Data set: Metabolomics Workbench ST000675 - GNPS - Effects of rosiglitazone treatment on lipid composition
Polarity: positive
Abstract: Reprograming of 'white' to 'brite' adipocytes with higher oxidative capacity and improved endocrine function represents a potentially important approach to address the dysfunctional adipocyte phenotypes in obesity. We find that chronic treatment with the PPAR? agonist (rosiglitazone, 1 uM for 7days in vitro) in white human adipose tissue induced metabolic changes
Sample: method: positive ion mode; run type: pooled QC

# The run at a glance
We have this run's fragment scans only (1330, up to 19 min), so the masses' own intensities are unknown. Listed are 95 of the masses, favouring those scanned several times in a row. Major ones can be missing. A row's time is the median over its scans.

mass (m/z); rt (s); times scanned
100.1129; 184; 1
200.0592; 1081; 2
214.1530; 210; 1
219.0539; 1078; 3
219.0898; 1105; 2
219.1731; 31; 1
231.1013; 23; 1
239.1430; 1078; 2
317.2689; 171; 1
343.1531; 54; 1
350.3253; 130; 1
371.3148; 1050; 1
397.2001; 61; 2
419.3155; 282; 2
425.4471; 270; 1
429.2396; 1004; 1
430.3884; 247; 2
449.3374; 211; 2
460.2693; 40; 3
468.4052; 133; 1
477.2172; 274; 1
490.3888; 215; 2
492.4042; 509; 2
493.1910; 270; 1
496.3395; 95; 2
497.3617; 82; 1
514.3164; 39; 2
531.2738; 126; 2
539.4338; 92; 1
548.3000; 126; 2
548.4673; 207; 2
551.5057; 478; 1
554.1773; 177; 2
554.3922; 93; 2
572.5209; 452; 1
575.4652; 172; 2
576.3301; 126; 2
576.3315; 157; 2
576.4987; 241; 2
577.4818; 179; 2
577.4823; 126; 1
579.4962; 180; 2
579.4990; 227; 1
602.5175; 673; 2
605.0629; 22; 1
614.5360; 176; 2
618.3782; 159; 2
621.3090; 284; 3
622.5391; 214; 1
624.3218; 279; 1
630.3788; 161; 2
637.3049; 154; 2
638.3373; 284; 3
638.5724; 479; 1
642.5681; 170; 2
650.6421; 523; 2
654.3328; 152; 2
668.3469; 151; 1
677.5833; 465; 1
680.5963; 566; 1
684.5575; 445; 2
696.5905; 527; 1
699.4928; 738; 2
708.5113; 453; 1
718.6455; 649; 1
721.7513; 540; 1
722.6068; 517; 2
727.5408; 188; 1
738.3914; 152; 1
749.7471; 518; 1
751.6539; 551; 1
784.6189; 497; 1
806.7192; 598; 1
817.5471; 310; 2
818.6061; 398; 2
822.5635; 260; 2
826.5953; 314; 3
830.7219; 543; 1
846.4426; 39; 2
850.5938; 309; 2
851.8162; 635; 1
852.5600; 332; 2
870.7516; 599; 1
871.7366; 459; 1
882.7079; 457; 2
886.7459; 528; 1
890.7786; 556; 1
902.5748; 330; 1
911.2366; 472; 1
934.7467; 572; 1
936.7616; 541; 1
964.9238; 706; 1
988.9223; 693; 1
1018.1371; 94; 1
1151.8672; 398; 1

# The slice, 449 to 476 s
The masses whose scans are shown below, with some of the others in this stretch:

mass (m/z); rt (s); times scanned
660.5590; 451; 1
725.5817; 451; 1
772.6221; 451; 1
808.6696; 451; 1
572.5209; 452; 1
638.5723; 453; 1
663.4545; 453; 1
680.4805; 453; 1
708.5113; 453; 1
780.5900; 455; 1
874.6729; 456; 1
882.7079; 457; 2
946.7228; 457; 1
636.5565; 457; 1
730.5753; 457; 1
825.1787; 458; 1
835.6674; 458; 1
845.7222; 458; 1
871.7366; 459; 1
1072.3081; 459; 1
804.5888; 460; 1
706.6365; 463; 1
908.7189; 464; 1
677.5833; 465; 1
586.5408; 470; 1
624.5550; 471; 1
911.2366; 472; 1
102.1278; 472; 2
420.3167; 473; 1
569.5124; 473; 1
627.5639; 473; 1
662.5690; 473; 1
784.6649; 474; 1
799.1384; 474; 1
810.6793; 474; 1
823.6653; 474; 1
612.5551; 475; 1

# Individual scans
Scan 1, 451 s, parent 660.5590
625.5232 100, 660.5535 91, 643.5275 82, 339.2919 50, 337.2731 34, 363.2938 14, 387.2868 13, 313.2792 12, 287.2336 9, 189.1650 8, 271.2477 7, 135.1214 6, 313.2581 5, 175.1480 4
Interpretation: The ion is C41H74NO5+. Likely class: Glycerolipids.
Fragment ions: 175.1480 = C13H19+; 189.1650 = C14H21+; 337.2731 = C21H37O3+; 363.2938 = C26H37N+•; 625.5232 = C41H69O4+ loss of H2O + NH3; 643.5275 = C41H71O5+ loss of NH3; 660.5535 = precursor

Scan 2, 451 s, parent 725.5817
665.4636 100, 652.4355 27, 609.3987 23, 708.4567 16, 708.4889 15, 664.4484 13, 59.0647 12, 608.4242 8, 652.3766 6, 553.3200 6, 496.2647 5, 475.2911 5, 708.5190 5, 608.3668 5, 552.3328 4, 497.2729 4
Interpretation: The ion is C45H77N2O5+. This ion alone may not settle the call. Much of the strong signal is not assigned to this ion.

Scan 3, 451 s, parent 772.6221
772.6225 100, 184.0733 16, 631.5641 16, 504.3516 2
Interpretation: C44H87NO7P+; most likely C44H86NO7P as [M+H]+. No structure assigned. Likely class: Glycerophospholipids.
Fragment ions: 184.0733 = C5H15NO4P+; 631.5641 = C41H75O4+; 772.6225 = precursor

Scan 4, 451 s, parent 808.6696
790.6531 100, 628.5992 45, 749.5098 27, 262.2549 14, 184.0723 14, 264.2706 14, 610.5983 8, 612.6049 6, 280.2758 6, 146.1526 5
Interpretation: Tentatively the lipid HexCer 42:3;O2 (C48H89NO8, [M+H]+).
Fragment ions: 262.2549 = C18H32N+; 264.2706 = C18H34N+; 790.6531 = C48H88NO7+ loss of H2O

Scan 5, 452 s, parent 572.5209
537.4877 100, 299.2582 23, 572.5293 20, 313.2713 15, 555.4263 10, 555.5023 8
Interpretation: The fragments point to diacylglycerol: DG 15:0_16:0, C34H66O5, [M+NH4]+.
Fragment ions: 299.2582 = C18H35O3+; 537.4877 = C34H65O4+ loss of H2O + NH3; 555.5023 = C34H67O5+ loss of NH3; 572.5293 = precursor

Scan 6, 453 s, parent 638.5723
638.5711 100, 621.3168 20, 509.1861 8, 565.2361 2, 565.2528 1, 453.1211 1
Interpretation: The ion is C39H76NO5+. This scan alone may not settle the call.

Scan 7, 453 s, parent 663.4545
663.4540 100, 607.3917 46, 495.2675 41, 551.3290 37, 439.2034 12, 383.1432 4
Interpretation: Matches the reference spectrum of Tris(2,4-di-tert-butylphenyl)phosphate. Formula C42H63O4P, ion [M+H]+, structure CC(C)(C)c1ccc(OP(=O)(Oc2ccc(C(C)(C)C)cc2C(C)(C)C)Oc2ccc(C(C)(C)C)cc2C(C)(C)C)c(C(C)(C)C)c1. Isomers are not excluded. Class: Organic phosphoric acids and derivatives.
Fragment ions: 383.1432 = C22H24O4P+; 439.2034 = C26H32O4P+; 495.2675 = C30H40O4P+; 551.3290 = C34H48O4P+; 607.3917 = C38H56O4P+ loss of C4H8; 663.4540 = precursor

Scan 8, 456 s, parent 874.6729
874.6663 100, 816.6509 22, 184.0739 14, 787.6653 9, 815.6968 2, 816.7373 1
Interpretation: Ion formula probably C52H93NO7P+.

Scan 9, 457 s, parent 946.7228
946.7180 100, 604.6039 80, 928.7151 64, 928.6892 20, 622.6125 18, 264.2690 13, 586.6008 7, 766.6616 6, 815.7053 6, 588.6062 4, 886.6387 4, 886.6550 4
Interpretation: C52H100NO13+; most likely C52H99NO13 as [M+H]+. No structure assigned. Likely class: Sphingolipids.
Fragment ions: 264.2690 = C18H34N+; 588.6062 = C40H78NO+; 604.6039 = C40H78NO2+; 622.6125 = C40H80NO3+; 766.6616 = C46H88NO7+; 928.6892 = C52H96O13+•; 928.7151 = C52H98NO12+ loss of H2O; 946.7180 = precursor

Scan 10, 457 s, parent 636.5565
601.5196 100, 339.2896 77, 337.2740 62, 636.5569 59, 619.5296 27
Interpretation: Level 3: DG 18:1_18:2 | C39H70O5 | [M+NH4]+. Chain lengths come from the fragments; sn-positions and double-bond positions are open.
Fragment ions: 337.2740 = C21H37O3+; 339.2896 = C21H39O3+; 601.5196 = C39H69O4+ loss of H2O + NH3; 619.5296 = C39H71O5+ loss of NH3; 636.5569 = precursor

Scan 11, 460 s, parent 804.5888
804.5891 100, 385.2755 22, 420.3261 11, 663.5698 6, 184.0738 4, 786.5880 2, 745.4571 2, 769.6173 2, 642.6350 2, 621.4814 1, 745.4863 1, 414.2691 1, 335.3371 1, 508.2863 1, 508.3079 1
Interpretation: The ion is C47H83NO7P+. Likely class: Glycerophospholipids.
Fragment ions: 184.0738 = C5H15NO4P+; 385.2755 = C25H37O3+; 508.2863 = C27H43NO6P+; 804.5891 = precursor

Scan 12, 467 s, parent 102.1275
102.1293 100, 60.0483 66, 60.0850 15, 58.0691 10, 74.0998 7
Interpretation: Ion formula probably C6H16N+.

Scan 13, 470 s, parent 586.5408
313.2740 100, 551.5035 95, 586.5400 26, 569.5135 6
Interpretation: The fragments point to diacylglycerol: DG 16:0_16:0, C35H68O5, [M+NH4]+.
Fragment ions: 313.2740 = C19H37O3+; 551.5035 = C35H67O4+ loss of H2O + NH3; 569.5135 = C35H69O5+ loss of NH3; 586.5400 = precursor

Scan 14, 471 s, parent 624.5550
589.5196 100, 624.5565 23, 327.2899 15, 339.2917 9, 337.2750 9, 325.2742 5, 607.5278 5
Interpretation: Ion formula probably C38H74NO5+.
Fragment ions: 325.2742 = C20H37O3+; 327.2899 = C20H39O3+; 337.2750 = C21H37O3+; 339.2917 = C21H39O3+; 589.5196 = C38H69O4+ loss of H2O + NH3; 607.5278 = C38H71O5+ loss of NH3; 624.5565 = precursor

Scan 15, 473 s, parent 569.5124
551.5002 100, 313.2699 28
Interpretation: Elutes with scan 13, and together they fit one molecule, C35H68O5, as [M+NH4]+ there and [M+H]+ here. The ion is then C35H69O5+.

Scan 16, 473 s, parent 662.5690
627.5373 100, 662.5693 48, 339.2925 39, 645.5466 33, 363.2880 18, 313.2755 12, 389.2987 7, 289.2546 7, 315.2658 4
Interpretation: The ion is C41H76NO5+. Likely class: Glycerolipids.
Fragment ions: 289.2546 = C20H33O+; 313.2755 = C19H37O3+; 339.2925 = C24H37N+•; 363.2880 = C23H39O3+; 627.5373 = C41H71O4+ loss of H2O + NH3; 645.5466 = C41H73O5+ loss of NH3; 662.5693 = precursor

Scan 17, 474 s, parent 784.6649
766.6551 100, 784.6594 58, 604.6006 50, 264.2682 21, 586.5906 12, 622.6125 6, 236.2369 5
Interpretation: [M+H]+ of C46H89NO8. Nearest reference: HexCer 18:1;O2/22:0; the fit is partial. Double-bond positions are not determined. Compound class: hexosylceramide.
Fragment ions: 264.2682 = C18H34N+; 604.6006 = C40H78NO2+; 766.6551 = C46H88NO7+ loss of H2O; 784.6594 = precursor

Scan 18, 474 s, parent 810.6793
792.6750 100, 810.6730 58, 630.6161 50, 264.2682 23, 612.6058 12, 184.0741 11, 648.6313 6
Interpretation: C48H92NO8+ fits the precursor's mass; [M+H]+ of C48H91NO8. Structure not assigned.
Fragment ions: 264.2682 = C18H34N+; 630.6161 = C42H80NO2+; 648.6313 = C42H82NO3+; 792.6750 = C48H90NO7+ loss of H2O

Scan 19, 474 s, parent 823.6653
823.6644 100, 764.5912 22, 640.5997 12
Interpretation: [M+Na]+ of SM 41:1;O2, C46H93N2O6P.
Fragment ions: 764.5912 = C43H84NNaO6P+ loss of C3H9N; 823.6644 = precursor

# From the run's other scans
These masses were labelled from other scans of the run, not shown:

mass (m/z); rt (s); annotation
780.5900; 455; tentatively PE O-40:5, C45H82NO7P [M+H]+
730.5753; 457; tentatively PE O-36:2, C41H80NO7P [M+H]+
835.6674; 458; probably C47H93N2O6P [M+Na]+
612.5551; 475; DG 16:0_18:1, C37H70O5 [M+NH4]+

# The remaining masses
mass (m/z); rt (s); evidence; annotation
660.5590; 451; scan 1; C41H74NO5+
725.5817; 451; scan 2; probably C45H77N2O5+ (the spectrum may be mixed)
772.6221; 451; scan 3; probably C44H86NO7P [M+H]+
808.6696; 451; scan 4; tentatively HexCer 42:3;O2, C48H89NO8 [M+H]+
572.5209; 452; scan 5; DG 15:0_16:0, C34H66O5 [M+NH4]+
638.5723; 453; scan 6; probably C39H76NO5+
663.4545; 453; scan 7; putatively Tris(2,4-di-tert-butylphenyl)phosphate, C42H63O4P [M+H]+, usually a lab contaminant
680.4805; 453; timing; probably [M+NH4]+ of the molecule that gives 663.4545 (putatively Tris(2,4-di-tert-butylphenyl)phosphate), usually a lab contaminant
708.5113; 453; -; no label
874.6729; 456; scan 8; tentatively C52H93NO7P+
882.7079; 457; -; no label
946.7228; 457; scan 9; probably C52H99NO13 [M+H]+
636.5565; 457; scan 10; DG 18:1_18:2, C39H70O5 [M+NH4]+
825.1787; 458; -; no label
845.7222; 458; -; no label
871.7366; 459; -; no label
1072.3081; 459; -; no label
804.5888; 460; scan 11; C47H83NO7P+
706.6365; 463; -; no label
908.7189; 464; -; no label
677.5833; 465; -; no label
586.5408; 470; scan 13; DG 16:0_16:0, C35H68O5 [M+NH4]+
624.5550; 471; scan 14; tentatively C38H74NO5+
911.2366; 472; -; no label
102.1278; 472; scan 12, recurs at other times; tentatively C6H16N+ (perhaps background, or a peak's tail)
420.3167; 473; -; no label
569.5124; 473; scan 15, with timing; probably [M+H]+ of the molecule that gives 586.5408 (DG 16:0_16:0)
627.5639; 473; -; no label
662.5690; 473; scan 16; C41H76NO5+
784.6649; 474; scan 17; tentatively HexCer 18:1;O2/22:0 or an isomer, C46H89NO8 [M+H]+
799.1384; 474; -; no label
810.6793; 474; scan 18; probably C48H91NO8 [M+H]+
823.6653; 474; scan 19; SM 41:1;O2, C46H93N2O6P [M+Na]+

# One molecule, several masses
- At 453 s, 2 masses probably come from one molecule, putatively Tris(2,4-di-tert-butylphenyl)phosphate (C42H63O4P), usually a lab contaminant: 663.4545 [M+H]+ and 680.4805 [M+NH4]+.
- At 470 s, 2 masses probably come from one molecule, DG 16:0_16:0 (C35H68O5): 586.5408 [M+NH4]+ and 569.5124 [M+H]+.